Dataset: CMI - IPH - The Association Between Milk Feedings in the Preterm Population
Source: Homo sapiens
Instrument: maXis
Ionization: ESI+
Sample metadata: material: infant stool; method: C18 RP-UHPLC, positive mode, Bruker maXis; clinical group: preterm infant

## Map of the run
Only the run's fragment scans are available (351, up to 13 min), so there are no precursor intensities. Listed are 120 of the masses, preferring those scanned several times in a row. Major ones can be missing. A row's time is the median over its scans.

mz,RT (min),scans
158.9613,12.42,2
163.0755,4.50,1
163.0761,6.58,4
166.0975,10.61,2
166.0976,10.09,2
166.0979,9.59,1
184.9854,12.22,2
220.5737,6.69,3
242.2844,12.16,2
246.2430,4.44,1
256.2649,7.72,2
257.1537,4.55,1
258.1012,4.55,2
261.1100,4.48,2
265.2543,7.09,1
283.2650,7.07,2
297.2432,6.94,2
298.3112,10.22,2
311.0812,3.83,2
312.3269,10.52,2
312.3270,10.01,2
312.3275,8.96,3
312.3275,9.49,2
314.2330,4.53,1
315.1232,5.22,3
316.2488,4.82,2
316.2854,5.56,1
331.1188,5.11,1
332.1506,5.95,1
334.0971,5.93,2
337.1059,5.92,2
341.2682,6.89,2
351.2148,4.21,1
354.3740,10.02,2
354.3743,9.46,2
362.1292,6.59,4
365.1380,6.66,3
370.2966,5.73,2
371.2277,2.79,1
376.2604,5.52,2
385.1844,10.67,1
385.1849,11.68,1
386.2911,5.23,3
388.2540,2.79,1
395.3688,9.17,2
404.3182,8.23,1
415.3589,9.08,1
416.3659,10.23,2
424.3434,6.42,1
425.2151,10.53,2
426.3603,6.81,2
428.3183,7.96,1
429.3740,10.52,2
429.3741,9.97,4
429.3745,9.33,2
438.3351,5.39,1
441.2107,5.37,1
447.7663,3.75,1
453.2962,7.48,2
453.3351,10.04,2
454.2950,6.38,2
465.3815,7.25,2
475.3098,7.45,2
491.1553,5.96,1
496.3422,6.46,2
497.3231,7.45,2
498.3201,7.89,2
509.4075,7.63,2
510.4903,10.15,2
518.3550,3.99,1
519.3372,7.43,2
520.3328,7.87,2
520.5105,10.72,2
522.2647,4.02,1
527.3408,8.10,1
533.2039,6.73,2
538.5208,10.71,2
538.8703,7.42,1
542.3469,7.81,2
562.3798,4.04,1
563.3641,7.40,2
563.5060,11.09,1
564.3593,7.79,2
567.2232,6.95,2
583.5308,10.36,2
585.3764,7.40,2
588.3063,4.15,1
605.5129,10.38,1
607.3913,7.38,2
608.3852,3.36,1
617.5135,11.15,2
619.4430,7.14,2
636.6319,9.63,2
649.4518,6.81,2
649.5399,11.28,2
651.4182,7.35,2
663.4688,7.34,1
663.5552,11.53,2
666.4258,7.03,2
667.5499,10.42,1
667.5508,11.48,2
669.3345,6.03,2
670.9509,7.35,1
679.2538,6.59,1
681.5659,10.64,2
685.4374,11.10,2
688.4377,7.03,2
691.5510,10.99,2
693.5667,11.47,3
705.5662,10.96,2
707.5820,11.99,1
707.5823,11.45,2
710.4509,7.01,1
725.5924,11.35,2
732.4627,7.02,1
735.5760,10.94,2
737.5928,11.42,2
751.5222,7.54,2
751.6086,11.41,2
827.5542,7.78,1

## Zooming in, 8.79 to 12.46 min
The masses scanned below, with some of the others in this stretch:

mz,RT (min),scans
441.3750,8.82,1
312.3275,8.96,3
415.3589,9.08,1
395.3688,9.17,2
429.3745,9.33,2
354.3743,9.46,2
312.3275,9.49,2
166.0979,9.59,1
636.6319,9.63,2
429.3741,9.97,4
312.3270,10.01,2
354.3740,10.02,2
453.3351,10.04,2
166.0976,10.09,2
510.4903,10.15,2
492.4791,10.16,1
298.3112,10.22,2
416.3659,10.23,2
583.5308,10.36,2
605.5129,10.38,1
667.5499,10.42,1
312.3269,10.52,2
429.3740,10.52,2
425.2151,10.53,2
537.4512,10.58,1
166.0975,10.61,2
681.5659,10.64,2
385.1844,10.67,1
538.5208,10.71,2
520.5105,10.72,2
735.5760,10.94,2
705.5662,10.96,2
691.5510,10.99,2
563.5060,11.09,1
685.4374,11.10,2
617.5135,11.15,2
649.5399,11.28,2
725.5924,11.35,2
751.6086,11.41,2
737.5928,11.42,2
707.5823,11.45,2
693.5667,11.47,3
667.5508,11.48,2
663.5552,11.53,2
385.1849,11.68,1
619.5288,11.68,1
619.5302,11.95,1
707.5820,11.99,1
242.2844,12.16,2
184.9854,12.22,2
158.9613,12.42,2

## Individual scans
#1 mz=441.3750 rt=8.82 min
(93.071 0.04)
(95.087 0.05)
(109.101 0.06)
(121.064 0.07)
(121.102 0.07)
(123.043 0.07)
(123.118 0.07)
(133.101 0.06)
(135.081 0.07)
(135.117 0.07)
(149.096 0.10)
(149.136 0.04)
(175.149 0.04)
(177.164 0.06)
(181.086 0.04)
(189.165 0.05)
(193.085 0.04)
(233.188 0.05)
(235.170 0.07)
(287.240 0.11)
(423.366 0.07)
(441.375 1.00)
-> Likely 11-oxo-alpha-amyrin, CC1CCC2(C)CCC3(C)C(=CC(=O)C4C5(C)CCC(O)C(C)(C)C5CCC43C)C2C1C or a close isomer (C30H48O2, [M+H]+). Likely class: Prenol lipids.
Structure candidates for C30H48O2 [M+H]+, most likely first: 11-oxo-alpha-amyrin, CC1CCC2(C)CCC3(C)C(=CC(=O)C4C5(C)CCC(O)C(C)(C)C5CCC43C)C2C1C, p=0.31; 11-oxo-beta-amyrin, CC1(C)CCC2(C)CCC3(C)C(=CC(=O)C4C5(C)CCC(O)C(C)(C)C5CCC43C)C2C1, p=0.13; something else, p=0.56
Annotated peaks: 93.071 C7H9+; 95.087 C7H11+; 109.101 C8H13+; 121.102 C9H13+; 123.118 C9H15+; 133.101 C10H13+; 135.081 C9H11O+; 135.117 C10H15+; 149.096 C10H13O+; 175.149 C13H19+; 177.164 C13H21+; 189.165 C14H21+; 235.170 C15H23O2+; 287.240 C20H31O+; 423.366 C30H47O+; 441.375 precursor

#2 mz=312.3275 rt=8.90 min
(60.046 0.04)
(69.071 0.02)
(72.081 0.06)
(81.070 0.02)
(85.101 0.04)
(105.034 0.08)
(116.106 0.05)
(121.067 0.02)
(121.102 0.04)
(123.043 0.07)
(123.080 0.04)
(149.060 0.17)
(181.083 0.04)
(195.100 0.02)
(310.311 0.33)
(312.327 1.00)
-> Best ion formula, uncertain: C20H42NO+.

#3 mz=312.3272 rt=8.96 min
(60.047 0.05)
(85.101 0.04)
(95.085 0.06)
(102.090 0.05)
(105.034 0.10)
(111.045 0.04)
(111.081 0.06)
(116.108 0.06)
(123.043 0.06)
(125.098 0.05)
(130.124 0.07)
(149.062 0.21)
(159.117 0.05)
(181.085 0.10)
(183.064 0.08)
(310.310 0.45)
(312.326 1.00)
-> Best ion formula, uncertain: C20H42NO+.

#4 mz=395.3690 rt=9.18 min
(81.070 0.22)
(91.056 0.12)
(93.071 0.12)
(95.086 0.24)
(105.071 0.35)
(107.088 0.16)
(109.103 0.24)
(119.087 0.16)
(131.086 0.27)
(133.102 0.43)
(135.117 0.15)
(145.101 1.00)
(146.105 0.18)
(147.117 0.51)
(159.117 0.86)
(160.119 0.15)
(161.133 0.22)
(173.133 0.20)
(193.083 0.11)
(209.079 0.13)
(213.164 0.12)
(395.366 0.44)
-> Best ion formula, uncertain: C29H47+. Likely class: Steroids and steroid derivatives.
Structure candidates, most likely first: Ikshusterol, CCC(CCC(C)C1CCC2C3C(O)C=C4CC(O)CCC4(C)C3CCC12C)C(C)C as [M+H-2H2O]+, p=0.19; Stigmast-4-ene-3,6-diol, CCC(CCC(C)C1CCC2C3CC(O)C4=CC(O)CCC4(C)C3CCC12C)C(C)C as [M+H-2H2O]+, p=0.04; CCC(CCC(C)C1CCC2C3C=CC4=CC=CCC4(C)C3CCC12C)C(C)C as [M+H]+, p=0.04; something else, p=0.73
Annotated peaks: 81.070 C6H9+; 93.071 C7H9+; 95.086 C7H11+; 105.071 C8H9+; 109.103 C8H13+; 119.087 C9H11+; 131.086 C10H11+; 133.102 C10H13+; 135.117 C10H15+; 145.101 C11H13+; 147.117 C11H15+; 159.117 C12H15+; 161.133 C12H17+; 173.133 C13H17+; 213.164 C16H21+; 395.366 precursor

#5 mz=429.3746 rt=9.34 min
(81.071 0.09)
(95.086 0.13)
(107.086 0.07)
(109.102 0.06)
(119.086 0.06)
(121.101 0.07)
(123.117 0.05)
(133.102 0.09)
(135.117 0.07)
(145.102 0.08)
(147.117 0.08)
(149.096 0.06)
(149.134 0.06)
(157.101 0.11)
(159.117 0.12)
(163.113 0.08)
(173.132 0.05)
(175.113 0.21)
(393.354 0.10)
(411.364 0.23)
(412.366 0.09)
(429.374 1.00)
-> Tentatively CCC(CCC(C)C1CCC2C3C(=O)C=C4CC(O)CCC4(C)C3CCC12C)C(C)C or a related isomer (C29H48O2, [M+H]+). Likely class: Steroids and steroid derivatives.
Structure candidates for C29H48O2 [M+H]+, most likely first: CCC(CCC(C)C1CCC2C3C(=O)C=C4CC(O)CCC4(C)C3CCC12C)C(C)C, p=0.24; 6alpha-hydroxystigmast-4-en-3-one, CCC(CCC(C)C1CCC2C3CC(O)C4=CC(=O)CCC4(C)C3CCC12C)C(C)C, p=0.10; CCC(CCC(C)C1CCC2C3C(C=O)=C4CC(O)CCC4(C)C3CCC12C)C(C)C, p=0.05; something else, p=0.61
Annotated peaks: 81.071 C6H9+; 95.086 C7H11+; 107.086 C8H11+; 109.102 C8H13+; 119.086 C9H11+; 121.101 C9H13+; 123.117 C9H15+; 133.102 C10H13+; 135.117 C10H15+; 145.102 C11H13+; 147.117 C11H15+; 149.096 C10H13O+; 149.134 C11H17+; 157.101 C12H13+; 159.117 C12H15+; 163.113 C11H15O+; 173.132 C13H17+; 175.113 C12H15O+; 393.354 C29H45+; 411.364 C29H47O+; 429.374 precursor

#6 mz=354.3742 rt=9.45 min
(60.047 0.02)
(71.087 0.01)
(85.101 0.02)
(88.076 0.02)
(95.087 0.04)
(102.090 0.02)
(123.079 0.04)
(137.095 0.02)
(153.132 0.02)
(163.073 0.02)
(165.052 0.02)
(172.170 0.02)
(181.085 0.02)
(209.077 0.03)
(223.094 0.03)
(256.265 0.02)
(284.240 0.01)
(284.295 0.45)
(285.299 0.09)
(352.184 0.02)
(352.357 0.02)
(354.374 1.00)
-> Likely amylamine-C18:0, CCCCCCCCCCCCCCCCCC(=O)NCCCCC or a close isomer (C23H47NO, [M+H]+). Likely class: Fatty Acyls.
Annotated peaks: 88.076 C4H10NO+; 95.087 C7H11+; 172.170 C10H22NO+; 256.265 C16H34NO+; 284.295 C18H38NO+; 354.374 precursor

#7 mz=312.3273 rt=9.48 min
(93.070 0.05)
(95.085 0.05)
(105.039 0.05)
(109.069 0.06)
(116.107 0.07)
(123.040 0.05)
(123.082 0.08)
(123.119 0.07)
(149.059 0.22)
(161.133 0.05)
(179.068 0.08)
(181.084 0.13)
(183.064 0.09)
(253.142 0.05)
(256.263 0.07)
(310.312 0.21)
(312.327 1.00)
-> Best ion formula, uncertain: C20H42NO+.

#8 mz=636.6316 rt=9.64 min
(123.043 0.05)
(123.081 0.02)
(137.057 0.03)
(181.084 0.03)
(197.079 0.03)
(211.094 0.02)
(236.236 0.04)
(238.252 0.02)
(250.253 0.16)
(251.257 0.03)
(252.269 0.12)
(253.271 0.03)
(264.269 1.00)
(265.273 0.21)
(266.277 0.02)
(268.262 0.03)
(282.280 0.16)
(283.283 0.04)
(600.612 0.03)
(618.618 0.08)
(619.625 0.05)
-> Level 3: Cer 18:1;O2/23:0 | C41H81NO3 | [M+H]+.
Annotated peaks: 250.253 C17H32N+; 252.269 C17H34N+; 264.269 C18H34N+; 282.280 C18H36NO+; 618.618 C41H80NO2+

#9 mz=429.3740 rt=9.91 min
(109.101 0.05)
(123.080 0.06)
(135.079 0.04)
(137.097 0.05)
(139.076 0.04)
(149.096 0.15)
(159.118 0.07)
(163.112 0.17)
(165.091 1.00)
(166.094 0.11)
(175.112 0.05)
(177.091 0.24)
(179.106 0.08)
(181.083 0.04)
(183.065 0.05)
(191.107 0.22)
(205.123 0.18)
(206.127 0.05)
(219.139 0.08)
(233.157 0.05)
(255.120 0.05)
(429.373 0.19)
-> Best ion formula, uncertain: C29H49O2+.
Annotated peaks: 109.101 C8H13+; 123.080 C8H11O+; 137.097 C9H13O+; 139.076 C8H11O2+; 149.096 C10H13O+; 159.118 C12H15+; 163.112 C11H15O+; 165.091 C10H13O2+; 175.112 C12H15O+; 177.091 C11H13O2+; 179.106 C11H15O2+; 191.107 C12H15O2+; 205.123 C13H17O2+; 219.139 C14H19O2+; 429.373 precursor

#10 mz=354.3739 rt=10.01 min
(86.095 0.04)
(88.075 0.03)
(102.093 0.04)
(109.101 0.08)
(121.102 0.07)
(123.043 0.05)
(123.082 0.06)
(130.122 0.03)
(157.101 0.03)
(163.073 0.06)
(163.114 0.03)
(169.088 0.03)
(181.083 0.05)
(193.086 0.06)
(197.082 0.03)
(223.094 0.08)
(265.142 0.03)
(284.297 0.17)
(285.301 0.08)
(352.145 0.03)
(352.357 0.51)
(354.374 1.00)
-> Best ion formula, uncertain: C23H48NO+.

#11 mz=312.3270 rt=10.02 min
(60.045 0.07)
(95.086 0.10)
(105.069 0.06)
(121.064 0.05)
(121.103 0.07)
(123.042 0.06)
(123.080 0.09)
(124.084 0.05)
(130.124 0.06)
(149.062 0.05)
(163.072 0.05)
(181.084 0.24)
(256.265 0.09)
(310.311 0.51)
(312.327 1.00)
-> Likely formula C20H41NO ([M+H]+, ion C20H42NO+).

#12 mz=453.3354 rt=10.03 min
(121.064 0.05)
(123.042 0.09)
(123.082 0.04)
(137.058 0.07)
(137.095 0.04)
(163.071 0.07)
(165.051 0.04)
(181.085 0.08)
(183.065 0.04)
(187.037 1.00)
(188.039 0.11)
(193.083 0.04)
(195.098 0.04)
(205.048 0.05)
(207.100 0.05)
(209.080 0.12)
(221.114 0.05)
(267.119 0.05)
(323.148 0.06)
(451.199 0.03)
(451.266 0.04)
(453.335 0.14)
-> Best ion formula, uncertain: C30H45O3+. A better scan would help confirm this. Much of the strong signal is not assigned to this ion.

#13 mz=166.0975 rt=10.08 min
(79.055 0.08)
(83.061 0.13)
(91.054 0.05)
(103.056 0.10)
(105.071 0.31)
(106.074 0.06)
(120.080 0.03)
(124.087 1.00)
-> Best ion formula, uncertain: C8H12N3O+.
Annotated peaks: 79.055 C6H7+; 83.061 C4H7N2+; 91.054 C7H7+; 124.087 C6H10N3+

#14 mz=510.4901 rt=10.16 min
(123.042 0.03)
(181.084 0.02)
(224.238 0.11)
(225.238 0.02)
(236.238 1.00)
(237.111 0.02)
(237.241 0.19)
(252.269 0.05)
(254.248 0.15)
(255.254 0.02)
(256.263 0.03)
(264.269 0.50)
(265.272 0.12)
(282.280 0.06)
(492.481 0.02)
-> Cer 32:1;O2, C32H63NO3, [M+H]+; ceramide by its class-specific fragments.
Annotated peaks: 224.238 C15H30N+; 236.238 C16H30N+; 252.269 C17H34N+; 254.248 C16H32NO+; 264.269 C18H34N+; 282.280 C18H36NO+

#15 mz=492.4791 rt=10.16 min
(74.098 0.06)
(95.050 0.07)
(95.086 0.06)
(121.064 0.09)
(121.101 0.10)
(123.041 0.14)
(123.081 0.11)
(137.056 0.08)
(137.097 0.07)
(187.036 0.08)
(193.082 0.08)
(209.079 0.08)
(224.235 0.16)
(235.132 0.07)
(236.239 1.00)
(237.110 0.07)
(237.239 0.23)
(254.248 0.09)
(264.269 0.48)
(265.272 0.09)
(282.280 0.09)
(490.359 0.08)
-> Comes out with scan 14, and together they fit one molecule, C32H63NO3, as [M+H]+ there and [M+H-H2O]+ here. Fragments are those of a ceramide. Mass fits Cer 32:1;O2, C32H63NO3, as [M+H-H2O]+.
Annotated peaks: 95.050 C6H7O+; 95.086 C7H11+; 121.064 C8H9O+; 121.101 C9H13+; 123.081 C8H11O+; 137.097 C9H13O+; 236.239 C16H30N+; 254.248 C16H32NO+; 264.269 C18H34N+; 282.280 C18H36NO+

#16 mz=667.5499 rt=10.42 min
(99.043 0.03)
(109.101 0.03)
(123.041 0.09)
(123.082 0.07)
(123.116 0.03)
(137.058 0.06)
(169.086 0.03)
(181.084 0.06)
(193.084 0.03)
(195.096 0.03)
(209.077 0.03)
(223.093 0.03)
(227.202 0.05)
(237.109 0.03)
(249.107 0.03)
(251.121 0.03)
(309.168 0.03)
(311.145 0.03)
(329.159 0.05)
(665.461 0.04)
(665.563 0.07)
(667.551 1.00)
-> Small ions: 123.082 C8H11O+, 109.101 C8H13+.

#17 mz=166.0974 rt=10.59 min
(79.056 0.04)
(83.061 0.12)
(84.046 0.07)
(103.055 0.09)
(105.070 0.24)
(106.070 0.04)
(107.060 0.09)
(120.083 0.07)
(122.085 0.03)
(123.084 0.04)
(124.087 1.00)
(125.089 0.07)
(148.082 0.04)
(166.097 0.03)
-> Best ion formula, uncertain: C8H12N3O+.
Annotated peaks: 83.061 C4H7N2+; 107.060 C6H7N2+; 124.087 C6H10N3+; 166.097 precursor

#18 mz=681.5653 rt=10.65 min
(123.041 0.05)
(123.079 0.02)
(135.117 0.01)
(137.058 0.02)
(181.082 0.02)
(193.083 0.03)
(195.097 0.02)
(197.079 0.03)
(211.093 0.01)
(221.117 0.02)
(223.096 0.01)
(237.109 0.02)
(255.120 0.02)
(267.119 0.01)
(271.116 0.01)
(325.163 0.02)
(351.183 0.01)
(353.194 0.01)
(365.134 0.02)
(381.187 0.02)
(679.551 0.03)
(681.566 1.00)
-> No confident match or formula.

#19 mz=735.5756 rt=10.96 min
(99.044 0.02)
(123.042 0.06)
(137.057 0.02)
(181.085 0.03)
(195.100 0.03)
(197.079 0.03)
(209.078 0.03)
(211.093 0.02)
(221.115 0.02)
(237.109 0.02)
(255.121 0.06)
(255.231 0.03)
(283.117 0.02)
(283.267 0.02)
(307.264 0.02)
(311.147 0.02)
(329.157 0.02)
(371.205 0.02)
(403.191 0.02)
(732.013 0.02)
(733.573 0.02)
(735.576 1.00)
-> Unknown.

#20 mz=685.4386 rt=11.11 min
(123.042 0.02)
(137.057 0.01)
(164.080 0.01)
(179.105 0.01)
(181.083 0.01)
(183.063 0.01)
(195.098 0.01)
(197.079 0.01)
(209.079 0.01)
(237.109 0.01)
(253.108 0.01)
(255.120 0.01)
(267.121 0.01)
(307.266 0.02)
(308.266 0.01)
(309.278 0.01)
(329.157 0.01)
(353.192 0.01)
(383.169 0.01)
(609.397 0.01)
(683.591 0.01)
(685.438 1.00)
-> Ion formula C42H63NaO4P+; adduct and structure open. Another ion of the same compound would help confirm this.

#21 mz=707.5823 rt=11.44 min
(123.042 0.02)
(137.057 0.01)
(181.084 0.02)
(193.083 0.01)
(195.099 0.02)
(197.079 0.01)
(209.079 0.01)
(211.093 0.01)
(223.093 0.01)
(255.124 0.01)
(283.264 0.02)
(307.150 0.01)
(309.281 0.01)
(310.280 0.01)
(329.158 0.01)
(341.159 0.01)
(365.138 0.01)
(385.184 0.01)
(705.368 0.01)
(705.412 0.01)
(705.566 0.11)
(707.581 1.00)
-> Ranked ion formulas (unconfirmed): C38H79N2O9+, score 0.24.

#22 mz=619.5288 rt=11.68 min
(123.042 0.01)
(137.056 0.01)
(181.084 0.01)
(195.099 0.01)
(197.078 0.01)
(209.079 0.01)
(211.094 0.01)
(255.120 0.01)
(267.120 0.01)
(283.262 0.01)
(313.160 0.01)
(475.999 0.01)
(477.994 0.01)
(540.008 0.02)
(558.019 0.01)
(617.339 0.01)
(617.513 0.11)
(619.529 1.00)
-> Ranked ion formulas (unconfirmed): C34H71N2O7+, score 0.24.

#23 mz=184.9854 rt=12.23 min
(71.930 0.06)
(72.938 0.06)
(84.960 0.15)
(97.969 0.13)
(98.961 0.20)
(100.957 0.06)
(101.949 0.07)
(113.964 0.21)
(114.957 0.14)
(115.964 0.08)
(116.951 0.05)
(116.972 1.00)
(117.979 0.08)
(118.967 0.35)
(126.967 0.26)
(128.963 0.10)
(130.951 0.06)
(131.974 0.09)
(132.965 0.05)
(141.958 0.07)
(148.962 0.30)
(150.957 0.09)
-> Reads as inorganic or metal-containing ion.

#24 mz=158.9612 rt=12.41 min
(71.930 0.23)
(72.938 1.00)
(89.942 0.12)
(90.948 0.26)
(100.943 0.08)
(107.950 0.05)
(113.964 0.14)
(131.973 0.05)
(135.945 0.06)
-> Reads as inorganic or metal-containing ion.

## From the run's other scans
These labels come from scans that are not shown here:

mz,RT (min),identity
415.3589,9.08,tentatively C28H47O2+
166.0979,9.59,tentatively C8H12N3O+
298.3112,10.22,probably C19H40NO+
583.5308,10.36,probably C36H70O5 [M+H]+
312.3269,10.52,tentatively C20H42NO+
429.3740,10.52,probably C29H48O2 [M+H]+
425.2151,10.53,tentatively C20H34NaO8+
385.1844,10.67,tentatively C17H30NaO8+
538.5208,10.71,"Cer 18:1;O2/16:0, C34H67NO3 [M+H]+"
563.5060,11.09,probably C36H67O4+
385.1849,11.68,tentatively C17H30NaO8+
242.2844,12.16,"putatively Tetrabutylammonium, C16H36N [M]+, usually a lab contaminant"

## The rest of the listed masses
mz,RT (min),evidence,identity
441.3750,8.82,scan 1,"likely 11-oxo-alpha-amyrin or an isomer, C30H48O2 [M+H]+"
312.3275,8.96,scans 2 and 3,tentatively C20H42NO+
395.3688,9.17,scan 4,tentatively C29H47+
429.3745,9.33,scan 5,"tentatively CCC(CCC(C)C1CCC2C3C(=O)C=C4CC(O)CCC4(C)C3CCC12C)C(C)C or an isomer, C29H48O2 [M+H]+"
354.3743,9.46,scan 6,"likely amylamine-C18:0 or an isomer, C23H47NO [M+H]+"
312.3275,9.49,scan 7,tentatively C20H42NO+
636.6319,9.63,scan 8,"Cer 18:1;O2/23:0, C41H81NO3 [M+H]+"
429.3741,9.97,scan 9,tentatively C29H49O2+
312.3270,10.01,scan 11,probably C20H41NO [M+H]+
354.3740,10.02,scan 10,tentatively C23H48NO+
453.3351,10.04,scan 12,tentatively C30H45O3+ (the spectrum may be mixed)
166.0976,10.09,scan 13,tentatively C8H12N3O+
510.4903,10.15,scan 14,"Cer 32:1;O2, C32H63NO3 [M+H]+"
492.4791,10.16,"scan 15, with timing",probably [M+H-H2O]+ of the molecule that gives 510.4903 (Cer 32:1;O2)
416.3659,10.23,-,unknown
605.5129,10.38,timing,probably [M+Na]+ of the molecule that gives 583.5308 (C36H70O5)
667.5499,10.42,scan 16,unknown
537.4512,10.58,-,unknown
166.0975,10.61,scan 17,tentatively C8H12N3O+
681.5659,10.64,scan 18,unknown
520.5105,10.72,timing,probably [M+H-H2O]+ of the molecule that gives 538.5208 (Cer 18:1;O2/16:0)
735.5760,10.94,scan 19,unknown
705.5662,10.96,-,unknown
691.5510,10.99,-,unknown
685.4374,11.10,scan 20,probably C42H63NaO4P+
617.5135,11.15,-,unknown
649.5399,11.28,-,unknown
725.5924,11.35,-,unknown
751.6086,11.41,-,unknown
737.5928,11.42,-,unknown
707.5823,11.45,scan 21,unknown
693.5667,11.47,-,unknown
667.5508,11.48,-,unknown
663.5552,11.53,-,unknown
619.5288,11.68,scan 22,unknown
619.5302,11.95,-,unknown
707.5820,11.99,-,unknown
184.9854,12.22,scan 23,probably an inorganic or metal-containing ion
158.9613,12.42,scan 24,probably an inorganic or metal-containing ion

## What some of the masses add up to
- At 10.15 min, 2 masses probably come from one molecule, Cer 32:1;O2 (C32H63NO3): 510.4903 [M+H]+ and 492.4791 [M+H-H2O]+.
- At 10.36 min, 2 masses probably come from one molecule, C36H70O5: 583.5308 [M+H]+ and 605.5129 [M+Na]+.
- At 10.71 min, 2 masses probably come from one molecule, Cer 18:1;O2/16:0 (C34H67NO3): 538.5208 [M+H]+ and 520.5105 [M+H-H2O]+.